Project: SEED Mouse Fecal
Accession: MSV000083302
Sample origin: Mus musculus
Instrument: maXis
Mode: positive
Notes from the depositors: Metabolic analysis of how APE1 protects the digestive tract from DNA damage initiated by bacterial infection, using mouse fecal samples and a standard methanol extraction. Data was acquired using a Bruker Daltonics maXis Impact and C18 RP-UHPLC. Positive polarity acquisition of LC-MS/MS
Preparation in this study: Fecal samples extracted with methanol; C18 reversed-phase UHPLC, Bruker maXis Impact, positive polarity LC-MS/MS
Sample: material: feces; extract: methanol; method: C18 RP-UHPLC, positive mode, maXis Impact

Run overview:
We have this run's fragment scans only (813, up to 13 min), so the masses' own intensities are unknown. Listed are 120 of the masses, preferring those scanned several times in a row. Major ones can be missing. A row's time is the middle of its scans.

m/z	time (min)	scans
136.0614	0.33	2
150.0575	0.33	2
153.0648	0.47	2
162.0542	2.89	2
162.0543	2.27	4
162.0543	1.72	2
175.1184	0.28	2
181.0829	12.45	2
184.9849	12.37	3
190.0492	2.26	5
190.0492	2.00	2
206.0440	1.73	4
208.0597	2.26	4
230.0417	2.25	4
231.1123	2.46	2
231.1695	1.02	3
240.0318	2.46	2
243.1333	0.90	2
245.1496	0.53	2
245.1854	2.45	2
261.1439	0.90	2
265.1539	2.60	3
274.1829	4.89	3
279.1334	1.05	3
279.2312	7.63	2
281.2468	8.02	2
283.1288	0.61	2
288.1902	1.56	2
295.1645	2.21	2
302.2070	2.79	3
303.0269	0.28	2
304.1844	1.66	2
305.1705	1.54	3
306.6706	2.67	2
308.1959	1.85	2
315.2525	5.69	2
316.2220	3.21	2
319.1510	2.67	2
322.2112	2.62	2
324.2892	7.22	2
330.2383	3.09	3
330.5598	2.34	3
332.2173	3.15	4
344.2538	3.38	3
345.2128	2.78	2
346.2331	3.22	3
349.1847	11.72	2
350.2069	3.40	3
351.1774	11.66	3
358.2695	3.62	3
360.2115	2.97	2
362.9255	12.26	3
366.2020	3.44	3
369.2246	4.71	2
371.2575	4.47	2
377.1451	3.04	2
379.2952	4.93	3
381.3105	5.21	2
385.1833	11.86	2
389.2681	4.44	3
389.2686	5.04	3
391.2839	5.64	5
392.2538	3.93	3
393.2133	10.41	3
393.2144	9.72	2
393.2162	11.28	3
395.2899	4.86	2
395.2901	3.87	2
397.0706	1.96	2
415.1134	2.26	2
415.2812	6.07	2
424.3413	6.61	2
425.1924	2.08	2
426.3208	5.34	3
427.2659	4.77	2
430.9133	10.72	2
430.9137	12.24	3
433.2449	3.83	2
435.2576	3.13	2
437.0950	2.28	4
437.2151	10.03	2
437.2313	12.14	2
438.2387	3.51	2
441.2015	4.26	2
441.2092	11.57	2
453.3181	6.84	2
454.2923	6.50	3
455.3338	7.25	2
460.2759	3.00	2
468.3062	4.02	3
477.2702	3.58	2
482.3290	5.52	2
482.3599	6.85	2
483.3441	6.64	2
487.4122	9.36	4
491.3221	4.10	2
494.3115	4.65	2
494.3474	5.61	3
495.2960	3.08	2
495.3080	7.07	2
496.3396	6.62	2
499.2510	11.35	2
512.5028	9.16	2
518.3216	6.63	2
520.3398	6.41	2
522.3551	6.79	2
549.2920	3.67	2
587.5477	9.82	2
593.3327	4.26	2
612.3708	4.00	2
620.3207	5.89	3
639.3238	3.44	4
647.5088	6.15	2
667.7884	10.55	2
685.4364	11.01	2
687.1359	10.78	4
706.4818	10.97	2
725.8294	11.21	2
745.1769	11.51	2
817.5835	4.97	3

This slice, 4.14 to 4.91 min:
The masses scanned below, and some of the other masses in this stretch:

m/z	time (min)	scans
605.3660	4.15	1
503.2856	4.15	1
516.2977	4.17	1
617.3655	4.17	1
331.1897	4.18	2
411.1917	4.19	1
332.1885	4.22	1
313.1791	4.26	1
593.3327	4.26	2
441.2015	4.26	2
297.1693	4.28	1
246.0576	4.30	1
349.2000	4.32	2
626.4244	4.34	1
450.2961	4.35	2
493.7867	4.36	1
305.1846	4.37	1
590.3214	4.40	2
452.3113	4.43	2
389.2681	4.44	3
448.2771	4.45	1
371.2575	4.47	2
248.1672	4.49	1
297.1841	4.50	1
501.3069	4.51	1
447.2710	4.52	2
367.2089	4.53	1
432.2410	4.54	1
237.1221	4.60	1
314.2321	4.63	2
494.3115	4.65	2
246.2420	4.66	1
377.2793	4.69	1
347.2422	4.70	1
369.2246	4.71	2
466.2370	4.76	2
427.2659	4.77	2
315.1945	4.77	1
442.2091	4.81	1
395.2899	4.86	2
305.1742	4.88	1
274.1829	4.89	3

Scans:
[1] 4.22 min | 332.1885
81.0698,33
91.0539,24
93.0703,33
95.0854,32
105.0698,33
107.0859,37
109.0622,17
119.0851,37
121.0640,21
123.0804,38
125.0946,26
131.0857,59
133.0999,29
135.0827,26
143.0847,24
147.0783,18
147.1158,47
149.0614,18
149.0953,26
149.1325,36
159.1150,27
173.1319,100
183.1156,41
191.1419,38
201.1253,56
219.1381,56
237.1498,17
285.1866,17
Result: The ion is C16H30NO4S+. (p = 0.90).
Peak assignments: 219.1381 = C14H19O2+; 191.1419 = C13H19O+; 183.1156 = C14H15+; 173.1319 = C13H17+; 149.1325 = C11H17+; 149.0953 = C10H13O+; 147.1158 = C11H15+; 143.0847 = C11H11+; 135.0827 = C6H15OS+; 133.0999 = C10H13+; 131.0857 = C10H11+; 123.0804 = C8H11O+; 121.0640 = C8H9O+; 119.0851 = C9H11+; 107.0859 = C8H11+; 105.0698 = C8H9+; 95.0854 = C7H11+; 93.0703 = C7H9+; 91.0539 = C7H7+; 81.0698 = C6H9+

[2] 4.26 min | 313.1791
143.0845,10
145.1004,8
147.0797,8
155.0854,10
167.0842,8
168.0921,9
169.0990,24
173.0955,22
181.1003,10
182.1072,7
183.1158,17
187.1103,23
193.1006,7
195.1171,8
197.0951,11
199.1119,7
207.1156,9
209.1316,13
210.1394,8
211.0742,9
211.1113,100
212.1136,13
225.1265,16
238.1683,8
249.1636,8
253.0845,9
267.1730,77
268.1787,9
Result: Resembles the [M+H-H2O]+ spectrum of 9-hydroxy-1,4a-dimethyl-7-propan-2-yl-2,3,4,9,10,10a-hexahydrophenanthrene-1-carboxylic acid (CC(C)c1ccc2c(c1)C(O)CC1C(C)(C(=O)O)CCCC21C, m/z 299.2006); the precursor differs by +O -H2. Ion formula C20H25O3+. The formula is firmer than the structure.
Peak assignments: 267.1730 = C19H23O+; 225.1265 = C16H17O+; 211.1113 = C15H15O+; 209.1316 = C16H17+; 199.1119 = C14H15O+; 197.0951 = C14H13O+; 187.1103 = C13H15O+; 183.1158 = C14H15+; 181.1003 = C14H13+; 173.0955 = C12H13O+; 167.0842 = C13H11+; 155.0854 = C12H11+; 147.0797 = C10H11O+; 145.1004 = C11H13+; 143.0845 = C11H11+

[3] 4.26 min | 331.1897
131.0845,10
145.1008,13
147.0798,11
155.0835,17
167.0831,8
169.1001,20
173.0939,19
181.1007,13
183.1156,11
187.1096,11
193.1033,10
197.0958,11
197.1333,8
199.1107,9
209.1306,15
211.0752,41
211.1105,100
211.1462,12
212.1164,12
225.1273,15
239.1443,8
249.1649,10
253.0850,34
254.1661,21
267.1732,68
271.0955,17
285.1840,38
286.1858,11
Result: [M+H]+ of C20H26O4; a weak lead is 15-Hydroxy-7-oxodehydroabietic acid, CC(C)(O)c1ccc2c(c1)C(=O)CC1C(C)(C(=O)O)CCCC21C or something close to it. (p = 0.64).
Structure candidates for C20H26O4 [M+H]+, most likely first: 15-Hydroxy-7-oxodehydroabietic acid, CC(C)(O)c1ccc2c(c1)C(=O)CC1C(C)(C(=O)O)CCCC21C, p=23%; C=C(CO)c1ccc2c(c1)C(O)CC1C(C)(C(=O)O)CCCC21C, p=12%; something else, p=65%
Peak assignments: 285.1840 = C19H25O2+; 267.1732 = C19H23O+; 254.1661 = C18H22O+•; 225.1273 = C16H17O+; 211.1105 = C15H15O+; 199.1107 = C14H15O+; 197.0958 = C14H13O+; 183.1156 = C14H15+; 181.1007 = C14H13+; 169.1001 = C13H13+; 147.0798 = C10H11O+; 145.1008 = C11H13+; 131.0845 = C10H11+

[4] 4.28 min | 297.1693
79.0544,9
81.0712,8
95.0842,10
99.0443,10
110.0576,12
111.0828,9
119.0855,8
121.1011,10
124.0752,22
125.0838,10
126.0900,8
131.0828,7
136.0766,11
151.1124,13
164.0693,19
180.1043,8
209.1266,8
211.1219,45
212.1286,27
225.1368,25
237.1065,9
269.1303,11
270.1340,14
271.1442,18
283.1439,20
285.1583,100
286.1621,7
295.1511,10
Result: The ion is C16H25O5+. A better scan would help confirm this. Some main peaks are unassigned, so the spectrum may be mixed.

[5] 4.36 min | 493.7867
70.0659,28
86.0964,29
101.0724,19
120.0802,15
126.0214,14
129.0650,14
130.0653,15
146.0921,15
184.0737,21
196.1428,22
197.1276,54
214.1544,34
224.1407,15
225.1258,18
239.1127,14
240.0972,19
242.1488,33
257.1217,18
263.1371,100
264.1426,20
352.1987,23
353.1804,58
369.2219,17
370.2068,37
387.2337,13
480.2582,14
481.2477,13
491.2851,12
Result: Small ions: 146.0921 C5H12N3O2+, 129.0650 C5H9N2O2+, 86.0964 C5H12N+. No confident formula. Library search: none.

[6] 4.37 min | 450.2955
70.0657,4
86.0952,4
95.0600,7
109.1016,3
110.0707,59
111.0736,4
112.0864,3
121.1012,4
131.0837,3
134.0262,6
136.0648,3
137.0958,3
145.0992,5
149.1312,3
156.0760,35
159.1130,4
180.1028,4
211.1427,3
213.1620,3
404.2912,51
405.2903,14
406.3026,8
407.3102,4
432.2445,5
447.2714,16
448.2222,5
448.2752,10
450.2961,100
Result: Likely formula C24H39N3O5 ([M+H]+, ion C24H40N3O5+). (p = 0.75). Likely class: Carboxylic acids and derivatives. A better scan would help confirm this.
Peak assignments: 450.2961 = precursor; 213.1620 = C16H21+; 211.1427 = C11H19N2O2+; 159.1130 = C7H15N2O2+; 156.0760 = C6H10N3O2+; 149.1312 = C11H17+; 137.0958 = C9H13O+; 121.1012 = C9H13+; 112.0864 = C5H10N3+; 110.0707 = C5H8N3+; 109.1016 = C8H13+; 95.0600 = C5H7N2+; 86.0952 = C5H12N+; 70.0657 = C4H8N+

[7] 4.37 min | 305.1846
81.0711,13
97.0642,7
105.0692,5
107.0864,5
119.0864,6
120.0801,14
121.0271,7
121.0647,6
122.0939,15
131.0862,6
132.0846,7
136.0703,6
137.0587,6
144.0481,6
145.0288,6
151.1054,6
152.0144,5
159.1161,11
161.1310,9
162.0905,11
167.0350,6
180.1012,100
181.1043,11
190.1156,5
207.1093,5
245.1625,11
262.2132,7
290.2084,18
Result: Mass differences fit C2H4O2 to 245.1625. Small ions: 159.1161 C12H15+, 121.0647 C8H9O+, 105.0692 C8H9+, 97.0642 C6H9O+. Formula candidates: C17H25N2O3+, score 0.09. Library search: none.

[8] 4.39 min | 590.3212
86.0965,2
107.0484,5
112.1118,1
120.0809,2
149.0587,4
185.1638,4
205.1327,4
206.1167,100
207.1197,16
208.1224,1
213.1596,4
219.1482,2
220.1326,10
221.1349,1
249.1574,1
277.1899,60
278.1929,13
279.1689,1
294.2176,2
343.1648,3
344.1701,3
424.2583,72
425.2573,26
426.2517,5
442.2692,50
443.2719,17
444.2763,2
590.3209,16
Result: Best ion formula, uncertain: C34H44N3O6+. (p = 0.57).
Structure candidates for C34H43N3O6 [M+H]+, most likely first: O=C(CCc1ccc(O)cc1)NCCCCN(CCCNC(=O)CCc1ccc(O)cc1)C(=O)CCc1ccc(O)cc1 (in silico), p=14%; something else, p=86%
Peak assignments: 590.3209 = precursor; 442.2692 = C25H36N3O4+; 426.2517 = C28H32N3O+; 425.2573 = C29H33N2O+; 424.2583 = C25H34N3O3+; 277.1899 = C16H25N2O2+; 220.1326 = C13H18NO2+; 213.1596 = C11H21N2O2+; 206.1167 = C12H16NO2+; 205.1327 = C12H17N2O+; 149.0587 = C9H9O2+; 107.0484 = C7H7O+

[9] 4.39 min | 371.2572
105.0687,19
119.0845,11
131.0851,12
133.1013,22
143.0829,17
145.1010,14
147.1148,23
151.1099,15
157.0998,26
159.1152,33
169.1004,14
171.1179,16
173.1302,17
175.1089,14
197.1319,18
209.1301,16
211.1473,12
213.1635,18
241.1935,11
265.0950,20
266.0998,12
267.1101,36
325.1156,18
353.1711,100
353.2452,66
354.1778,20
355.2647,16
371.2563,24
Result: The ion is C24H35O3+.

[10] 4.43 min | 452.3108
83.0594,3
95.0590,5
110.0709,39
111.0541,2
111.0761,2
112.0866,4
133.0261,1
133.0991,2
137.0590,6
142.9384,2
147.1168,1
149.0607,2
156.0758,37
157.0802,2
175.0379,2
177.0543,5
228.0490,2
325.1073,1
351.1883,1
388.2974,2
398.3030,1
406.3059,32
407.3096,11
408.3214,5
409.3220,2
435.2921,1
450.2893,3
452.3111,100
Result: Likely formula C24H41N3O5 ([M+H]+, ion C24H42N3O5+). (p = 0.92). Likely class: Carboxylic acids and derivatives.
Structure candidates for C24H41N3O5 [M+H]+, most likely first: O=C(O)CCCCCCCCCCCCCCCCC(=O)NC(Cc1cnc[nH]1)C(=O)O (in silico), p=12%; O=C(CCCCCCCC1OC1CCCCCCCCO)NC(Cc1cnc[nH]1)C(=O)O (in silico), p=4%; something else, p=84%
Peak assignments: 452.3111 = precursor; 408.3214 = C23H42N3O3+; 406.3059 = C23H40N3O3+; 177.0543 = C10H9O3+; 175.0379 = C10H7O3+; 156.0758 = C6H10N3O2+; 137.0590 = C8H9O2+; 112.0866 = C5H10N3+; 111.0541 = C5H7N2O+; 110.0709 = C5H8N3+; 83.0594 = C4H7N2+

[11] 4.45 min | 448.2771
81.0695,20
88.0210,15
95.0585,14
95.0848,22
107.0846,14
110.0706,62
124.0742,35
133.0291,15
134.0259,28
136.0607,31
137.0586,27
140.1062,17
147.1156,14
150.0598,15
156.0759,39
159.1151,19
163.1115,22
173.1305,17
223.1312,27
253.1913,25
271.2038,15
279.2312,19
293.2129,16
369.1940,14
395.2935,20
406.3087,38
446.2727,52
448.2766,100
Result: Small ions: 163.1115 C11H15O+, 156.0759 C6H10N3O2+, 140.1062 C8H14NO+, 110.0706 C5H8N3+, 107.0846 C8H11+, 95.0848 C7H11+, 81.0695 C6H9+. Commonly read as 110.0706 (histidine immonium), though other structures fit. No confident formula. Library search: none.

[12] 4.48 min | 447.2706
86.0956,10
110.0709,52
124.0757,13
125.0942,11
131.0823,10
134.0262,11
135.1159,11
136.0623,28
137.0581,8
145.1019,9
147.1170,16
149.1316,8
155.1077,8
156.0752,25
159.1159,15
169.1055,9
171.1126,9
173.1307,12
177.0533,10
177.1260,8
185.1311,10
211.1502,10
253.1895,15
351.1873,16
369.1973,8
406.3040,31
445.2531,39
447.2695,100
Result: Small ions: 171.1126 C8H15N2O2+, 159.1159 C12H15+, 149.1316 C11H17+, 135.1159 C10H15+, 124.0757 C7H10NO+, 110.0709 C5H8N3+, 86.0956 C5H12N+. Commonly read as 110.0709 (histidine immonium), 86.0956 (leucine or isoleucine immonium), though other structures fit. No confident formula. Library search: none.

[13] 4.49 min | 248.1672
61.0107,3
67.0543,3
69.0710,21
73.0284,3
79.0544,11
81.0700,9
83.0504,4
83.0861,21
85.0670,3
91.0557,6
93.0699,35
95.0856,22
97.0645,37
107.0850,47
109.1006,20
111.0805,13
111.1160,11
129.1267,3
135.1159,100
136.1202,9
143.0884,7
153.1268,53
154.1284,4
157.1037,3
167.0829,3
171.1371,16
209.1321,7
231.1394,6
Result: Formula candidates: C12H26NO2S+, score 0.87. If right, neutral C12H25NO2S, [M+H]+. If C12H26NO2S+: fragment formulas: 171.1371 C10H19O2+, 153.1268 C10H17O+, 143.0884 C8H15S+, 135.1159 C10H15+, 111.1160 C8H15+, 111.0805 C7H11O+, 109.1006 C8H13+, 107.0850 C8H11+, 97.0645 C6H9O+, 95.0856 C7H11+, 93.0699 C7H9+, 83.0861 C6H11+, 81.0700 C6H9+, 79.0544 C6H7+. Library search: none.

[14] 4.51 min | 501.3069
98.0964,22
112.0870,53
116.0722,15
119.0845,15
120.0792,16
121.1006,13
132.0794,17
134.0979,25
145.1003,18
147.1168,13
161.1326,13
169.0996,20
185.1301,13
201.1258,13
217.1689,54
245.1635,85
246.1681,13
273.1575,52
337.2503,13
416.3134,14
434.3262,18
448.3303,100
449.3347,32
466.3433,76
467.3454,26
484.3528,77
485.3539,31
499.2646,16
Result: Small ions: 147.1168 C11H15+, 145.1003 C11H13+, 121.1006 C9H13+, 119.0845 C9H11+, 98.0964 C6H12N+. No confident formula. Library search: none.

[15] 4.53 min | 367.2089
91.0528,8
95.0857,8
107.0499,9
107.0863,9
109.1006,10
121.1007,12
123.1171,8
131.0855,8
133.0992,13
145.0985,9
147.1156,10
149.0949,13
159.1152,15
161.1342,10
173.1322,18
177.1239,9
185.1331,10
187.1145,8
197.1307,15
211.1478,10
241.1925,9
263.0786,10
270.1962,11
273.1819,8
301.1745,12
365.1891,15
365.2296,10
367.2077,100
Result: Best ion formula, uncertain: C18H32NaO6+. The call may need more than this one scan.

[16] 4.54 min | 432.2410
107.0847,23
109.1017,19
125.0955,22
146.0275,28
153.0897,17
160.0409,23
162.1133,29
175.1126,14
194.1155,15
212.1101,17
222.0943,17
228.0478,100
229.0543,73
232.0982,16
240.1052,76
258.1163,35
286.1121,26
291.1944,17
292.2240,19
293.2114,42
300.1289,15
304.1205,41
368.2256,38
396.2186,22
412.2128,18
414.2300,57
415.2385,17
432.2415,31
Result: Likely formula C21H37NO6S ([M+H]+, ion C21H38NO6S+). (p = 0.72).
Peak assignments: 432.2415 = precursor; 415.2385 = C21H37NO5S+•; 414.2300 = C21H36NO5S+; 396.2186 = C21H34NO4S+; 304.1205 = C13H22NO5S+; 291.1944 = C18H27O3+; 240.1052 = C12H18NO2S+; 229.0543 = C13H11NOS+•; 228.0478 = C13H10NOS+; 222.0943 = C12H16NOS+; 212.1101 = C11H18NOS+; 153.0897 = C9H13O2+; 125.0955 = C8H13O+; 109.1017 = C8H13+; 107.0847 = C8H11+

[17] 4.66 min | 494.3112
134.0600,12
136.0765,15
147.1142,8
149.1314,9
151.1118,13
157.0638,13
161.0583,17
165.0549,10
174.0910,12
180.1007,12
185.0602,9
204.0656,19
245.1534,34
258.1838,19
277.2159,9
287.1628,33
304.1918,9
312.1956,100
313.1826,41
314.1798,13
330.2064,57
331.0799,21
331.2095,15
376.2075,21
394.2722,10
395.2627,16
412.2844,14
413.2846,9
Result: Likely formula C27H43NO7 ([M+H]+, ion C27H44NO7+). A better scan would help confirm this. (p = 0.76).
Peak assignments: 412.2844 = C26H38NO3+; 394.2722 = C26H36NO2+; 330.2064 = C20H28NO3+; 287.1628 = C18H23O3+; 277.2159 = C18H29O2+; 258.1838 = C17H24NO+; 245.1534 = C16H21O2+; 204.0656 = C11H10NO3+; 180.1007 = C10H14NO2+; 174.0910 = C11H12NO+; 165.0549 = C9H9O3+; 161.0583 = C10H9O2+; 157.0638 = C11H9O+; 151.1118 = C10H15O+; 149.1314 = C11H17+; 134.0600 = C8H8NO+

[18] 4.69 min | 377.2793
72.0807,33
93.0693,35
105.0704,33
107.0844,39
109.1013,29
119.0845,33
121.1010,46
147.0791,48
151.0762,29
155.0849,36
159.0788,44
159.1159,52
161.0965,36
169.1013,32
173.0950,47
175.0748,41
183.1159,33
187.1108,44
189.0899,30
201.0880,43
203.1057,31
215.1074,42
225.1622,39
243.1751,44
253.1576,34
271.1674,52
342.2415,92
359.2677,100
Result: Likely formula C22H36N2O3 ([M+H]+, ion C22H37N2O3+). (p = 0.71).
Peak assignments: 359.2677 = C22H35N2O2+; 342.2415 = C22H32NO2+; 203.1057 = C13H15O2+; 189.0899 = C12H13O2+; 187.1108 = C13H15O+; 183.1159 = C14H15+; 175.0748 = C11H11O2+; 173.0950 = C12H13O+; 169.1013 = C13H13+; 161.0965 = C11H13O+; 159.1159 = C12H15+; 155.0849 = C12H11+; 147.0791 = C10H11O+; 121.1010 = C9H13+; 119.0845 = C9H11+; 109.1013 = C8H13+; 107.0844 = C8H11+; 105.0704 = C8H9+; 93.0693 = C7H9+; 72.0807 = C4H10N+

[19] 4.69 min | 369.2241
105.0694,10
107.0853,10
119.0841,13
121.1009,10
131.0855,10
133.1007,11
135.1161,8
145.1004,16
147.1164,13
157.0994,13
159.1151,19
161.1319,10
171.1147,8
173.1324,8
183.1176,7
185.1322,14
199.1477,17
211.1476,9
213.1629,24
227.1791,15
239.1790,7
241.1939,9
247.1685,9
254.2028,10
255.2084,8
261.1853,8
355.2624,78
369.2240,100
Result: Likely formula C18H34O6 ([M+Na]+, ion C18H34NaO6+). This ion alone may not settle the call. (p = 0.89).
Peak assignments: 369.2240 = precursor; 247.1685 = C16H23O2+; 227.1791 = C17H23+; 213.1629 = C16H21+; 211.1476 = C16H19+; 199.1477 = C15H19+; 185.1322 = C14H17+; 173.1324 = C13H17+; 161.1319 = C12H17+; 147.1164 = C11H15+; 145.1004 = C11H13+; 135.1161 = C10H15+; 133.1007 = C10H13+; 131.0855 = C10H11+; 121.1009 = C9H13+; 119.0841 = C9H11+; 107.0853 = C8H11+; 105.0694 = C8H9+

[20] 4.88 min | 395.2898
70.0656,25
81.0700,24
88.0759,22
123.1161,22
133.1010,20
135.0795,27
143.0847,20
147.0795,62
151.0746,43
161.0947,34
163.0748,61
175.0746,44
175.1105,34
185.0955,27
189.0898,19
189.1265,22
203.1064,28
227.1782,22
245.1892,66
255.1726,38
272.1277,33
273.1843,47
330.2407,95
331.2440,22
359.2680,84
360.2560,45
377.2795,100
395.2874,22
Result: Likely formula C22H38N2O4 ([M+H]+, ion C22H39N2O4+). (p = 0.76).
Peak assignments: 395.2874 = precursor; 377.2795 = C22H37N2O3+; 359.2680 = C22H35N2O2+; 330.2407 = C21H32NO2+; 245.1892 = C17H25O+; 203.1064 = C13H15O2+; 189.1265 = C13H17O+; 189.0898 = C12H13O2+; 185.0955 = C13H13O+; 175.1105 = C12H15O+; 175.0746 = C11H11O2+; 163.0748 = C10H11O2+; 161.0947 = C11H13O+; 151.0746 = C9H11O2+; 147.0795 = C10H11O+; 143.0847 = C11H11+; 135.0795 = C9H11O+; 133.1010 = C10H13+; 123.1161 = C9H15+; 88.0759 = C4H10NO+; 81.0700 = C6H9+; 70.0656 = C4H8N+

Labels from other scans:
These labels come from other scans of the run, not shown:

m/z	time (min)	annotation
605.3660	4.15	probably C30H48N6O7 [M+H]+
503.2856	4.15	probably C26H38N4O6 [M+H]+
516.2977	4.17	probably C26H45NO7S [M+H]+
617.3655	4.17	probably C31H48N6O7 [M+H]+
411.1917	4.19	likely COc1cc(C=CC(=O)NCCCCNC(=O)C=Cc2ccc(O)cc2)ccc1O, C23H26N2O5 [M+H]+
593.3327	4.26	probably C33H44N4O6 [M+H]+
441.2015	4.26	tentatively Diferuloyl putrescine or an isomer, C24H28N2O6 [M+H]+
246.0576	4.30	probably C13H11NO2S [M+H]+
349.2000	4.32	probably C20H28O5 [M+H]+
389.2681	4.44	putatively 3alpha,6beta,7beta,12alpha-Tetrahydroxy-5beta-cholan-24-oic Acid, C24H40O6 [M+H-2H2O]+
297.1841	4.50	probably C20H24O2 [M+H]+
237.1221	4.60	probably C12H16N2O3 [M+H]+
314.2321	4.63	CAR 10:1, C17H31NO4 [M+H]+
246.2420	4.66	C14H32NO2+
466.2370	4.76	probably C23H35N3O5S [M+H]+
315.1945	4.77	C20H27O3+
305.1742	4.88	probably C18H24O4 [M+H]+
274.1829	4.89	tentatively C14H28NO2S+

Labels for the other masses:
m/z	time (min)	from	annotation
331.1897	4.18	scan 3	tentatively 15-Hydroxy-7-oxodehydroabietic acid or an isomer, C20H26O4 [M+H]+
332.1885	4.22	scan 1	C16H30NO4S+
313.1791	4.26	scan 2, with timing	probably [M+H-H2O]+ of the molecule that gives 331.1897 (tentatively 15-Hydroxy-7-oxodehydroabietic acid or an isomer)
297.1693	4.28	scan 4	probably C16H25O5+ (the spectrum may be mixed)
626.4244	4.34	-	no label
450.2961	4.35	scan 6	probably C24H39N3O5 [M+H]+
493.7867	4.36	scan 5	no label
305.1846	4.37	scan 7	no label
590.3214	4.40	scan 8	tentatively C34H44N3O6+
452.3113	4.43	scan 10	probably C24H41N3O5 [M+H]+
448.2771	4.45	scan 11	no label
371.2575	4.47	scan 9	probably C24H35O3+
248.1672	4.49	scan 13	no label
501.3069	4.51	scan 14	no label
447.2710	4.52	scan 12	no label
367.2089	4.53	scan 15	tentatively C18H32NaO6+
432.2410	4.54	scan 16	probably C21H37NO6S [M+H]+
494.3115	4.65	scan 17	probably C27H43NO7 [M+H]+
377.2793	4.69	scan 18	probably C22H36N2O3 [M+H]+
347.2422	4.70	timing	probably [M+H]+ of the molecule that gives 369.2246 (C18H34O6)
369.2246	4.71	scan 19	probably C18H34O6 [M+Na]+
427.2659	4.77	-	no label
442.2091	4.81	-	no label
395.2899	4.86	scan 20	probably C22H38N2O4 [M+H]+

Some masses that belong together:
- At 4.18 min, 2 masses probably come from one molecule, tentatively 15-Hydroxy-7-oxodehydroabietic acid or an isomer (C20H26O4): 331.1897 [M+H]+ and 313.1791 [M+H-H2O]+.
- At 4.71 min, 2 masses probably come from one molecule, C18H34O6: 369.2246 [M+Na]+ and 347.2422 [M+H]+.